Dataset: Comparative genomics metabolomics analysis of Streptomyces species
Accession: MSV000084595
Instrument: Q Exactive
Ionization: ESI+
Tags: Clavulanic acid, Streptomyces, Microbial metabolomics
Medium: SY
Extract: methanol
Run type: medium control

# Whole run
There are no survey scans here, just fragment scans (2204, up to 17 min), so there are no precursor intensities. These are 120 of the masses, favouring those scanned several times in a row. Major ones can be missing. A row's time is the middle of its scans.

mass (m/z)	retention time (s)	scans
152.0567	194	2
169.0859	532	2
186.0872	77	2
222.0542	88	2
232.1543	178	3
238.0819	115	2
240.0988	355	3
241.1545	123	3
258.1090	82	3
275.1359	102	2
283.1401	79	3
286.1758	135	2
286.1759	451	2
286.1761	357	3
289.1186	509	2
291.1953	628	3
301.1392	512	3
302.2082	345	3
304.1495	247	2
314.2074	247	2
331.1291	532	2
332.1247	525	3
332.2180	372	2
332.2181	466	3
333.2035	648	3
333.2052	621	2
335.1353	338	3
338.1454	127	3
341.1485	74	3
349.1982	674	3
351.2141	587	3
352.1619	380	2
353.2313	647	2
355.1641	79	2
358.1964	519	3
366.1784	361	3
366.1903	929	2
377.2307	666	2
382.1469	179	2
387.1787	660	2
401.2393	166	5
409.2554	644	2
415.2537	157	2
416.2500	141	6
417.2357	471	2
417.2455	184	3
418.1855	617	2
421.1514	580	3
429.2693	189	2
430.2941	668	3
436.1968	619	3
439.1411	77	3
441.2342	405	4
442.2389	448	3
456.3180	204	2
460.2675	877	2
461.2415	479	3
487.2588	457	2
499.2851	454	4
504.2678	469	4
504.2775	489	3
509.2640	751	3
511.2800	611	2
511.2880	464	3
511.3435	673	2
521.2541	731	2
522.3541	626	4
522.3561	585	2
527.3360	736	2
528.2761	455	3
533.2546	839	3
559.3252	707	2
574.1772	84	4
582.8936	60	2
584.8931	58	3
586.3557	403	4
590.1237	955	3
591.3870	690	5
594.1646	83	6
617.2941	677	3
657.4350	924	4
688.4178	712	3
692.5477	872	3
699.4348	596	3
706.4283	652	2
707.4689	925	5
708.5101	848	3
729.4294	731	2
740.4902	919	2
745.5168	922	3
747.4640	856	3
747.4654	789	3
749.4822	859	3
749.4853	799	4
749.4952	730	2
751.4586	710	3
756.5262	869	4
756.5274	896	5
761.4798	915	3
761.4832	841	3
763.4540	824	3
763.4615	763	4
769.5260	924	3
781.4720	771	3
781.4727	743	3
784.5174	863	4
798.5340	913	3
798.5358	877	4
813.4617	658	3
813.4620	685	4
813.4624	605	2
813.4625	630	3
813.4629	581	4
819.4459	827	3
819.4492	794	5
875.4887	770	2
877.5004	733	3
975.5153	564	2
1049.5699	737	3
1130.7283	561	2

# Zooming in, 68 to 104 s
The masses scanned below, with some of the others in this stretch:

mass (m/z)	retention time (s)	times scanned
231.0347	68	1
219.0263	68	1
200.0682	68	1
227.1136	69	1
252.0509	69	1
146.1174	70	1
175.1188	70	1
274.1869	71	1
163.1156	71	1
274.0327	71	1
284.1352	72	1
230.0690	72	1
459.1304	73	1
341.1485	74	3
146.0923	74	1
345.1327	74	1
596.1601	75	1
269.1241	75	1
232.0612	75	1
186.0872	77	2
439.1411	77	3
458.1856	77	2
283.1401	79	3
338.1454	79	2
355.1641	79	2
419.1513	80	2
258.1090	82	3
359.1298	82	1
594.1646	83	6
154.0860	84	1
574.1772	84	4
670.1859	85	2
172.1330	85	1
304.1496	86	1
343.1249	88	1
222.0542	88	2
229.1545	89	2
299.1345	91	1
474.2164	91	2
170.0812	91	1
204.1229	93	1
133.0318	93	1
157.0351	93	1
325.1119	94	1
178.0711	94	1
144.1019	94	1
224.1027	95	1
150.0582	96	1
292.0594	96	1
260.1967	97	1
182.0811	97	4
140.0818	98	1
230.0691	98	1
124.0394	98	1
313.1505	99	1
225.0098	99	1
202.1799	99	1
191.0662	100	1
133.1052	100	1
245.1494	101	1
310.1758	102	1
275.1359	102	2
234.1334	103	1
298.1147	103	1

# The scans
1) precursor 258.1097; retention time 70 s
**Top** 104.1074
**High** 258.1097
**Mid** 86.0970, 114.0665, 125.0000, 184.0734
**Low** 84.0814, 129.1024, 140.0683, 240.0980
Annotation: Ranked ion formulas (unconfirmed): C8H21NO6P+ 0.74; C13H17NNaO3+ 0.16; C10H21KNO4+ 0.09. If C8H21NO6P+: fragments: 184.0734 C5H15NO4P+, 125.0000 C2H6O4P+, 104.1074 C5H14NO+, 86.0970 C5H12N+. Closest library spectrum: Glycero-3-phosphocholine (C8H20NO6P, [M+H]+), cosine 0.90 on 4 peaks; too weak to name it.

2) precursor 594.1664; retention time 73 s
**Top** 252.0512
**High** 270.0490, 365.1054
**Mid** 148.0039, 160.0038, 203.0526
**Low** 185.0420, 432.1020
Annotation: Ranked ion formulas (unconfirmed): C20H34N3NaO14P+ 0.09.

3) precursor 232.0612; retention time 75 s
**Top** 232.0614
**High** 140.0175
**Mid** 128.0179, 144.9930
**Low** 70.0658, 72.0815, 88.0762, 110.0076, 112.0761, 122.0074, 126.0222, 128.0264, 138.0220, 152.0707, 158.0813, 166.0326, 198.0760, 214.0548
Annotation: [M+Na]+ of C7H15NO4S: 3[N-Morpholino]propane sulfonic acid, O=S(=O)(O)CCCN1CCOCC1. (p = 0.91). Class: Oxazinanes. A better scan would help confirm this.
Assigned peaks:
  m/z 232.0614 C7H15NNaO4S+ precursor
  m/z 158.0813 C7H12NO3+
  m/z 144.9930 C3H6NaO3S+
  m/z 140.0175 C6H6NOS+
  m/z 138.0220 C3H8NO3S+
  m/z 126.0222 C2H8NO3S+
  m/z 88.0762 C4H10NO+ (piece *N1CCOCC1)
  m/z 72.0815 C4H10N+
  m/z 70.0658 C4H8N+
Chance of each structure for C7H15NO4S [M+Na]+:
  3[N-Morpholino]propane sulfonic acid, O=S(=O)(O)CCCN1CCOCC1, p=91%
  something else, p=9%

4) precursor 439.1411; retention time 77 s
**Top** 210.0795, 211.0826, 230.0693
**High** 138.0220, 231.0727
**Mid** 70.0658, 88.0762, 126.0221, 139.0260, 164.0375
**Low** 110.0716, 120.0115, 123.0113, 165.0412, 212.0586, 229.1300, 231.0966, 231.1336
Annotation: By mass alone: 88.0762 C4H10NO+, 70.0658 C4H8N+.

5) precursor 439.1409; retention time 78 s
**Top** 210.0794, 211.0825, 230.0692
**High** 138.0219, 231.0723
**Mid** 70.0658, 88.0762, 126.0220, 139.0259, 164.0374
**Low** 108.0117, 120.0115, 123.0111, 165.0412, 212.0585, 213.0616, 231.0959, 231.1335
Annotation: By mass alone: 88.0762 C4H10NO+, 70.0658 C4H8N+.

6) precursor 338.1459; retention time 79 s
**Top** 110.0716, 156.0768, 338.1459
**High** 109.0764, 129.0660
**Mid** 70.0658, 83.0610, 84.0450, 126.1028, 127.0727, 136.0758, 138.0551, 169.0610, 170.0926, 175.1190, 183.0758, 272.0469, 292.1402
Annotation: C14H20N5O5+; most likely C14H19N5O5 as [M+H]+. No structure assigned. (p = 0.82).
Assigned peaks:
  m/z 338.1459 C14H20N5O5+ precursor
  m/z 292.1402 C13H18N5O3+
  m/z 175.1190 C6H15N4O2+
  m/z 170.0926 C7H12N3O2+
  m/z 169.0610 C7H9N2O3+
  m/z 156.0768 C6H10N3O2+
  m/z 138.0551 C7H8NO2+
  m/z 136.0758 C8H10NO+
  m/z 129.0660 C5H9N2O2+
  m/z 126.1028 C6H12N3+
  m/z 110.0716 C5H8N3+
  m/z 109.0764 C6H9N2+
  m/z 84.0450 C4H6NO+
  m/z 83.0610 C4H7N2+
  m/z 70.0658 C4H8N+

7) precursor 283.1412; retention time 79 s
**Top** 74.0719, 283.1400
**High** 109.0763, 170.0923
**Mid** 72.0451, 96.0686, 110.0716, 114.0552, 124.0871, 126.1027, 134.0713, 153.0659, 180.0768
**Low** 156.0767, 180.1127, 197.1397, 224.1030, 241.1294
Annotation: C12H19N4O4+; most likely C12H18N4O4 as [M+H]+. No structure assigned. (p = 0.88).
Assigned peaks:
  m/z 283.1400 C12H19N4O4+ precursor
  m/z 241.1294 C10H17N4O3+
  m/z 224.1030 C10H14N3O3+
  m/z 197.1397 C9H17N4O+
  m/z 180.1127 C9H14N3O+
  m/z 180.0768 C8H10N3O2+
  m/z 170.0923 C7H12N3O2+
  m/z 153.0659 C7H9N2O2+
  m/z 134.0713 C7H8N3+
  m/z 126.1027 C6H12N3+
  m/z 124.0871 C6H10N3+
  m/z 114.0552 C5H8NO2+
  m/z 110.0716 C5H8N3+
  m/z 109.0763 C6H9N2+
  m/z 72.0451 C3H6NO+
Chance of each structure for C12H18N4O4 [M+H]+:
  CC(=O)NCCC(=O)NC(Cc1cncn1C)C(=O)O (in silico), p=19%
  something else, p=81%

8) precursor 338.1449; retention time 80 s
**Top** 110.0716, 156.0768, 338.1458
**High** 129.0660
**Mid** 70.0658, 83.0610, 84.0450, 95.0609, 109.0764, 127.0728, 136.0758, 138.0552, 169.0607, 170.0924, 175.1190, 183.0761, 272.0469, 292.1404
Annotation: C14H20N5O5+; most likely C14H19N5O5 as [M+H]+. No structure assigned. (p = 0.82).
Assigned peaks:
  m/z 338.1458 C14H20N5O5+ precursor
  m/z 292.1404 C13H18N5O3+
  m/z 183.0761 C8H11N2O3+
  m/z 175.1190 C6H15N4O2+
  m/z 170.0924 C7H12N3O2+
  m/z 169.0607 C7H9N2O3+
  m/z 156.0768 C6H10N3O2+
  m/z 138.0552 C7H8NO2+
  m/z 136.0758 C8H10NO+
  m/z 129.0660 C5H9N2O2+
  m/z 110.0716 C5H8N3+
  m/z 109.0764 C6H9N2+
  m/z 95.0609 C5H7N2+
  m/z 84.0450 C4H6NO+
  m/z 83.0610 C4H7N2+
  m/z 70.0658 C4H8N+

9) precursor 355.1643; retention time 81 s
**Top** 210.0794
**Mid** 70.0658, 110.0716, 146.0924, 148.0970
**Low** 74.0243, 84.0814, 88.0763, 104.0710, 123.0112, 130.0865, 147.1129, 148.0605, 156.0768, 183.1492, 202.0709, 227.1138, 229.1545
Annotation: By mass alone: 148.0970 C6H14NO3+, 146.0924 C5H12N3O2+, 110.0716 C5H8N3+, 70.0658 C4H8N+. Ranked ion formulas (unconfirmed): C20H23N2O4+ 0.16.

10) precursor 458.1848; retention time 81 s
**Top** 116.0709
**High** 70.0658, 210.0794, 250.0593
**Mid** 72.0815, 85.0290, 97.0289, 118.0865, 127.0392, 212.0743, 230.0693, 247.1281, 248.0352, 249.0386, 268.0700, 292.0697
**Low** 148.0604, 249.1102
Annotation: Tentative composition C17H32NO13+. A better scan would help confirm this. (p = 0.76).
Assigned peaks:
  m/z 148.0604 C5H10NO4+
  m/z 127.0392 C6H7O3+
  m/z 118.0865 C5H12NO2+
  m/z 116.0709 C5H10NO2+
  m/z 97.0289 C5H5O2+
  m/z 85.0290 C4H5O2+
  m/z 72.0815 C4H10N+
  m/z 70.0658 C4H8N+

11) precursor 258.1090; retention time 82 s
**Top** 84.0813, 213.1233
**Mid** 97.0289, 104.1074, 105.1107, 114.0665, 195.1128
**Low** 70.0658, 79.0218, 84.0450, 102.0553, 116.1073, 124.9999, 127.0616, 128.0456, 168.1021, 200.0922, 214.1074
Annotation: Tentative composition C8H21NO6P+. A better scan would help confirm this. (p = 0.70).
Assigned peaks:
  m/z 104.1074 C5H14NO+
  m/z 97.0289 C5H5O2+
  m/z 84.0813 C5H10N+

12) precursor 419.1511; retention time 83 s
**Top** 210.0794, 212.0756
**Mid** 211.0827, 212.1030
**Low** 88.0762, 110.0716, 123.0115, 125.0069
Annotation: Appears at about the same time as scan 3, and together they fit one molecule, C7H15NO4S, as [M+Na]+ there and [2M+H]+ here. That would make the ion C14H31N2O8S2+.

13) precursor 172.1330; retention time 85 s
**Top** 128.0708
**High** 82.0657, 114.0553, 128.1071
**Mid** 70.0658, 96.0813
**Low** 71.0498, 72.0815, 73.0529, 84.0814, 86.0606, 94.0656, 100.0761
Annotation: C9H18NO2+; most likely C9H17NO2 as [M+H]+. No structure assigned. (p = 0.80).
Assigned peaks:
  m/z 128.1071 C7H14NO+
  m/z 128.0708 C6H10NO2+
  m/z 114.0553 C5H8NO2+
  m/z 96.0813 C6H10N+
  m/z 82.0657 C5H8N+
  m/z 72.0815 C4H10N+
  m/z 70.0658 C4H8N+

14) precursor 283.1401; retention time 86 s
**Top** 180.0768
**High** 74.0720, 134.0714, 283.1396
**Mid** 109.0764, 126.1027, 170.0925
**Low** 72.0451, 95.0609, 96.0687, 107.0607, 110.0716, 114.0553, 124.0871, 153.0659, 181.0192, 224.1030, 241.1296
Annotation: C12H19N4O4+; most likely C12H18N4O4 as [M+H]+. No structure assigned. (p = 0.88).
Assigned peaks:
  m/z 283.1396 C12H19N4O4+ precursor
  m/z 180.0768 C8H10N3O2+
  m/z 170.0925 C7H12N3O2+
  m/z 134.0714 C7H8N3+
  m/z 126.1027 C6H12N3+
  m/z 109.0764 C6H9N2+
Chance of each structure for C12H18N4O4 [M+H]+:
  CC(=O)NCCC(=O)NC(Cc1cncn1C)C(=O)O (in silico), p=19%
  something else, p=81%

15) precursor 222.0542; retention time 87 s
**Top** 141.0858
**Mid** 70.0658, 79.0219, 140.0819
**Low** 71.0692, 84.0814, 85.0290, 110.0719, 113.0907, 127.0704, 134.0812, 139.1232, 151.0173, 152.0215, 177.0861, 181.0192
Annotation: By mass alone: 140.0819 C6H10N3O+, 70.0658 C4H8N+.

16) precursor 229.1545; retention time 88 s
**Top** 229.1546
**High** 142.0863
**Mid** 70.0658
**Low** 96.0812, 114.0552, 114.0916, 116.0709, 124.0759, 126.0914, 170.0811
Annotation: Ion formula C11H21N2O3+; adduct and structure open. (p = 0.99). Class: Carboxylic acids and derivatives.
Assigned peaks:
  m/z 229.1546 C11H21N2O3+ precursor
  m/z 170.0811 C8H12NO3+
  m/z 142.0863 C7H12NO2+
  m/z 124.0759 C7H10NO+
  m/z 114.0552 C5H8NO2+
  m/z 70.0658 C4H8N+
Chance of each structure for C11H20N2O3 [M]+:
  Tmap, CC(C(=O)N1CCCC1C(=O)[O-])[N+](C)(C)C, p=50%
  something else, p=50%

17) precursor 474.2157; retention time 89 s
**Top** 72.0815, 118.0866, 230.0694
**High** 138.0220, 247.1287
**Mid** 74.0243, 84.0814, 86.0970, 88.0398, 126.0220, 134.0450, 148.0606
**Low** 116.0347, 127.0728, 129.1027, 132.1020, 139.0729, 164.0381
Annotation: By mass alone: 148.0606 C5H10NO4+, 118.0866 C5H12NO2+, 88.0398 C3H6NO2+, 86.0970 C5H12N+, 84.0814 C5H10N+, 74.0243 C2H4NO2+, 72.0815 C4H10N+. Commonly read as 86.0970 (leucine or isoleucine immonium), though other structures fit.

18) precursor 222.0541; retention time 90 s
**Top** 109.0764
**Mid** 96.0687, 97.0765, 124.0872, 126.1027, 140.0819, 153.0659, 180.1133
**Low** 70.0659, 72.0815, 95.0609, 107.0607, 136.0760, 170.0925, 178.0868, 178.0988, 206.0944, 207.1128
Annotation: By mass alone: 140.0819 C6H10N3O+, 126.1027 C6H12N3+, 124.0872 C6H10N3+, 97.0765 C5H9N2+. Ranked ion formulas (unconfirmed): C9H9ClN5+ 0.19.

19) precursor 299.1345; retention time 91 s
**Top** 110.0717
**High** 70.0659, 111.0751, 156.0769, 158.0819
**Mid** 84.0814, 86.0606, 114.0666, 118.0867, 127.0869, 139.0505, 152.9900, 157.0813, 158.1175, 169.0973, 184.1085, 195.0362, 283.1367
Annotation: Tentative composition C12H19N4O5+. (p = 0.59). Class: Carboxylic acids and derivatives.
Assigned peaks:
  m/z 184.1085 C8H14N3O2+
  m/z 169.0973 C8H13N2O2+
  m/z 158.1175 C8H16NO2+
  m/z 158.0819 C7H12NO3+
  m/z 156.0769 C6H10N3O2+
  m/z 139.0505 C6H7N2O2+
  m/z 127.0869 C6H11N2O+
  m/z 118.0867 C5H12NO2+
  m/z 114.0666 C4H8N3O+
  m/z 110.0717 C5H8N3+
  m/z 86.0606 C4H8NO+
  m/z 84.0814 C5H10N+
  m/z 70.0659 C4H8N+

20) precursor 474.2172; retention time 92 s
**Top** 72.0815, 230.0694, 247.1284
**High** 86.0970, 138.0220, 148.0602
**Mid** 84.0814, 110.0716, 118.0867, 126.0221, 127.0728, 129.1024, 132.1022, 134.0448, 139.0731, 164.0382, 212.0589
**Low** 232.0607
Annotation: By mass alone: 132.1022 C6H14NO2+, 129.1024 C6H13N2O+, 118.0867 C5H12NO2+, 110.0716 C5H8N3+, 86.0970 C5H12N+, 84.0814 C5H10N+, 72.0815 C4H10N+. Commonly read as 86.0970 (leucine or isoleucine immonium), though other structures fit.

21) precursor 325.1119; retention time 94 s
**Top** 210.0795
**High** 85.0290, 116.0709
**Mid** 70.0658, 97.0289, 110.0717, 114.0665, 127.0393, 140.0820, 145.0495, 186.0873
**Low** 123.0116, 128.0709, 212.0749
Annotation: By mass alone: 140.0820 C6H10N3O+, 127.0393 C6H7O3+, 116.0709 C5H10NO2+, 114.0665 C4H8N3O+, 110.0717 C5H8N3+, 97.0289 C5H5O2+, 85.0290 C4H5O2+, 70.0658 C4H8N+.

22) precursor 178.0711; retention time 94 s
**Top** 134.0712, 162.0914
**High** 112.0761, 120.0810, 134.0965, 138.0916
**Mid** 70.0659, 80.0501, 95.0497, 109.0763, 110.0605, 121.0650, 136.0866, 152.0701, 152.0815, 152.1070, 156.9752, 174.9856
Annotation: Tentative composition C6H12NO5+. This spectrum alone may not be enough to confirm it. Some main peaks are unassigned, so the spectrum may be mixed.

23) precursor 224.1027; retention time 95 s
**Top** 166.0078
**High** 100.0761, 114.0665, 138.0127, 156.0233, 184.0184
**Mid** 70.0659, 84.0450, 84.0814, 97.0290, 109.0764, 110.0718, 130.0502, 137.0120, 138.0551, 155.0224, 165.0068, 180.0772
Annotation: Ion formula C10H14N3O3+; adduct and structure open. A better scan would help confirm this. Some main peaks are unassigned, so the spectrum may be mixed.

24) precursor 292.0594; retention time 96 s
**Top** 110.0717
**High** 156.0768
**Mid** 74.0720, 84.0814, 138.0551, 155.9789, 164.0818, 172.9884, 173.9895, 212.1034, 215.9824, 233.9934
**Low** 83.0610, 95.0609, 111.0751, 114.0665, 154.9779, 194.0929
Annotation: Precursor loses SO3 to 212.1034. By mass alone: 156.0768 C6H10N3O2+, 138.0551 C7H8NO2+, 110.0717 C5H8N3+, 84.0814 C5H10N+, 74.0720 C2H8N3+. Commonly read as 110.0717 (histidine immonium), though other structures fit. Ranked ion formulas (unconfirmed): C9H14N3O6S+ 0.33; C12H11ClN5O2+ 0.17.

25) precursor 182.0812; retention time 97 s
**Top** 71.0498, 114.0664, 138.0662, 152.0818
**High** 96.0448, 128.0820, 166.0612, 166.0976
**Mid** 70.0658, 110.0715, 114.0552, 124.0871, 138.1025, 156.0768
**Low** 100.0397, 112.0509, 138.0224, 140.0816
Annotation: Tentative composition C9H12NO3+.

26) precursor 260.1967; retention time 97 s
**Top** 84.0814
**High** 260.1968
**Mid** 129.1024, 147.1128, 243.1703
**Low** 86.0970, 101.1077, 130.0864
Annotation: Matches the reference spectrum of H-Lys-Leu-OH. Formula C12H25N3O3, ion [M+H]+, structure CC(C)CC(NC(=O)C(N)CCCCN)C(=O)O. A positional isomer or stereoisomer could give the same spectrum. Belongs to Organic acids and derivatives / Carboxylic acids and derivatives.
Assigned peaks:
  m/z 260.1968 C12H26N3O3+ precursor
  m/z 243.1703 C12H23N2O3+
  m/z 147.1128 C6H15N2O2+
  m/z 130.0864 C6H12NO2+
  m/z 129.1024 C6H13N2O+
  m/z 101.1077 C5H13N2+
  m/z 86.0970 C5H12N+
  m/z 84.0814 C5H10N+

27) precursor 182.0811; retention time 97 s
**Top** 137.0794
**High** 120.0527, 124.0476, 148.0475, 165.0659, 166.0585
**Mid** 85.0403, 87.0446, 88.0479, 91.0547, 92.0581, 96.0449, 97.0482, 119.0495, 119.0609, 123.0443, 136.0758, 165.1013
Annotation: Ion formula C9H12NO3+; adduct and structure open. Some main peaks are unassigned, so the spectrum may be mixed.

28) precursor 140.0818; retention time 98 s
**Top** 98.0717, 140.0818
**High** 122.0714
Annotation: Ion formula C6H10N3O+; adduct and structure open. (p = 1.00). Class: Organonitrogen compounds.
Assigned peaks:
  m/z 140.0818 C6H10N3O+ precursor
  m/z 122.0714 C6H8N3+
  m/z 98.0717 C4H8N3+

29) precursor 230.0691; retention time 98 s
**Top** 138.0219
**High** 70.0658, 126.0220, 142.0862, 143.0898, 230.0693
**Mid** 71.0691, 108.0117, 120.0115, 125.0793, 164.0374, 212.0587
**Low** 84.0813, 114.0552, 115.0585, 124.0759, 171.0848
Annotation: [M+H]+ of C6H15NO6S; best candidate, uncertain: TES, O=S(=O)(O)CCNC(CO)(CO)CO. (p = 0.52). Class: Organic sulfonic acids and derivatives.
Assigned peaks:
  m/z 230.0693 C6H16NO6S+ precursor
  m/z 212.0587 C6H14NO5S+
  m/z 164.0374 C5H10NO3S+
  m/z 138.0219 C3H8NO3S+
  m/z 126.0220 C2H8NO3S+
  m/z 120.0115 C3H6NO2S+
  m/z 114.0552 C5H8NO2+
  m/z 108.0117 C2H6NO2S+
  m/z 84.0813 C5H10N+
  m/z 70.0658 C4H8N+
Chance of each structure for C6H15NO6S [M+H]+:
  TES, O=S(=O)(O)CCNC(CO)(CO)CO, p=52%
  something else, p=48%

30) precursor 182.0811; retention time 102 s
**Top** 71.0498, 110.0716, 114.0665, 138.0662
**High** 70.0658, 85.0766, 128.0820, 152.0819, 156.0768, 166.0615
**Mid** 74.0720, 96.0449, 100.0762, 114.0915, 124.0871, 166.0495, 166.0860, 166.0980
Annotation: Tentative composition C9H12NO3+.

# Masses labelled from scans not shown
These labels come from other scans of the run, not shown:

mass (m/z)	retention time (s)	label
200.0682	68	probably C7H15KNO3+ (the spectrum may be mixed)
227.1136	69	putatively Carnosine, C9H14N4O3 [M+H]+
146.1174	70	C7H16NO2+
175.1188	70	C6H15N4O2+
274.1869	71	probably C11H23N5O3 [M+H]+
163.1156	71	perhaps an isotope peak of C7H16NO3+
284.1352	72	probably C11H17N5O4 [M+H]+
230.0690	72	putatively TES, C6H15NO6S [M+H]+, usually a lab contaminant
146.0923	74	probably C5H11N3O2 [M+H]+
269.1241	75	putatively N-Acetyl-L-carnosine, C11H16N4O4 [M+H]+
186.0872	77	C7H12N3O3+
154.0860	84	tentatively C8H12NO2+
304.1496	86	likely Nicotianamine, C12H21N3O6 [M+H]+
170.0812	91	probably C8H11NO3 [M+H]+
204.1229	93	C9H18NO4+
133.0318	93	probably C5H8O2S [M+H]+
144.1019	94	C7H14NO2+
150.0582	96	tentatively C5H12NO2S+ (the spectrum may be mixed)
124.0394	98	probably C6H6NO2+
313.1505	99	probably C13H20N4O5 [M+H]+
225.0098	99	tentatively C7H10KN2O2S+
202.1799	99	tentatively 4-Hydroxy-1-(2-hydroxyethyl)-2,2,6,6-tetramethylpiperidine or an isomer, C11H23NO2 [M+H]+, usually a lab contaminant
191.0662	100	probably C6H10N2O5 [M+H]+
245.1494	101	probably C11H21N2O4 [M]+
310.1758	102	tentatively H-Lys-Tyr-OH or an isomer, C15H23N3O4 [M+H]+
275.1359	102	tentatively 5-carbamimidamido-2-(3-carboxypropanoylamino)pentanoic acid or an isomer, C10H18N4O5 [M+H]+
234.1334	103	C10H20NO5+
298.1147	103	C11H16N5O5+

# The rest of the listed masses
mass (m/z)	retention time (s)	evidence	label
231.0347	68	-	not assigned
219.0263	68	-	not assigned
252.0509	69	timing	probably [M+Na]+ of the molecule that gives 230.0690 (putatively TES), usually a lab contaminant
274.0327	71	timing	probably [M+2Na-H]+ of the molecule that gives 230.0690 (putatively TES), usually a lab contaminant
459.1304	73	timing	probably [2M+H]+ of the molecule that gives 230.0690 (putatively TES), usually a lab contaminant
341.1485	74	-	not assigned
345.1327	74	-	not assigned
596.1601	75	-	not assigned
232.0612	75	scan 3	likely 3[N-Morpholino]propane sulfonic acid, C7H15NO4S [M+Na]+, usually a lab contaminant
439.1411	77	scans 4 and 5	not assigned
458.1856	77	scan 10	tentatively C17H32NO13+
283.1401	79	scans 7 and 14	probably C12H18N4O4 [M+H]+
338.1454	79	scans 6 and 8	probably C14H19N5O5 [M+H]+
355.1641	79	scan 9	not assigned
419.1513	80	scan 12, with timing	probably [2M+H]+ of the molecule that gives 232.0612 (likely 3[N-Morpholino]propane sulfonic acid), usually a lab contaminant
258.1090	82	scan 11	tentatively C8H21NO6P+
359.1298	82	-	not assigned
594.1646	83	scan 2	not assigned
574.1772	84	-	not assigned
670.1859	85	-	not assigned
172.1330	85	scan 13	probably C9H17NO2 [M+H]+
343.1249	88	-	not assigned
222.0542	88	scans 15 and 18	not assigned
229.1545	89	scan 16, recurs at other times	C11H21N2O3+ (perhaps background, or a peak's tail)
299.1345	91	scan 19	tentatively C12H19N4O5+
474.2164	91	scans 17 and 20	not assigned
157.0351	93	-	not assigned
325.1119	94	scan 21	not assigned
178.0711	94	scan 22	tentatively C6H12NO5+ (the spectrum may be mixed)
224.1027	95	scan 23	probably C10H14N3O3+ (the spectrum may be mixed)
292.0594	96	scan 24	not assigned
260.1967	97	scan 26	putatively H-Lys-Leu-OH or an isomer, C12H25N3O3 [M+H]+
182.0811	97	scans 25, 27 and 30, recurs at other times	tentatively C9H12NO3+ (perhaps background, or a peak's tail)
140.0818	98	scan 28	C6H10N3O+
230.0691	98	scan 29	tentatively TES, C6H15NO6S [M+H]+, usually a lab contaminant
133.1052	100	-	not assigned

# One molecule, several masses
- At 72 s, 4 masses probably come from one molecule, putatively TES (C6H15NO6S), usually a lab contaminant: 230.0690 [M+H]+, 252.0509 [M+Na]+, 274.0327 [M+2Na-H]+ and 459.1304 [2M+H]+.
- At 75 s, 2 masses probably come from one molecule, likely 3[N-Morpholino]propane sulfonic acid (C7H15NO4S), usually a lab contaminant: 232.0612 [M+Na]+ and 419.1513 [2M+H]+.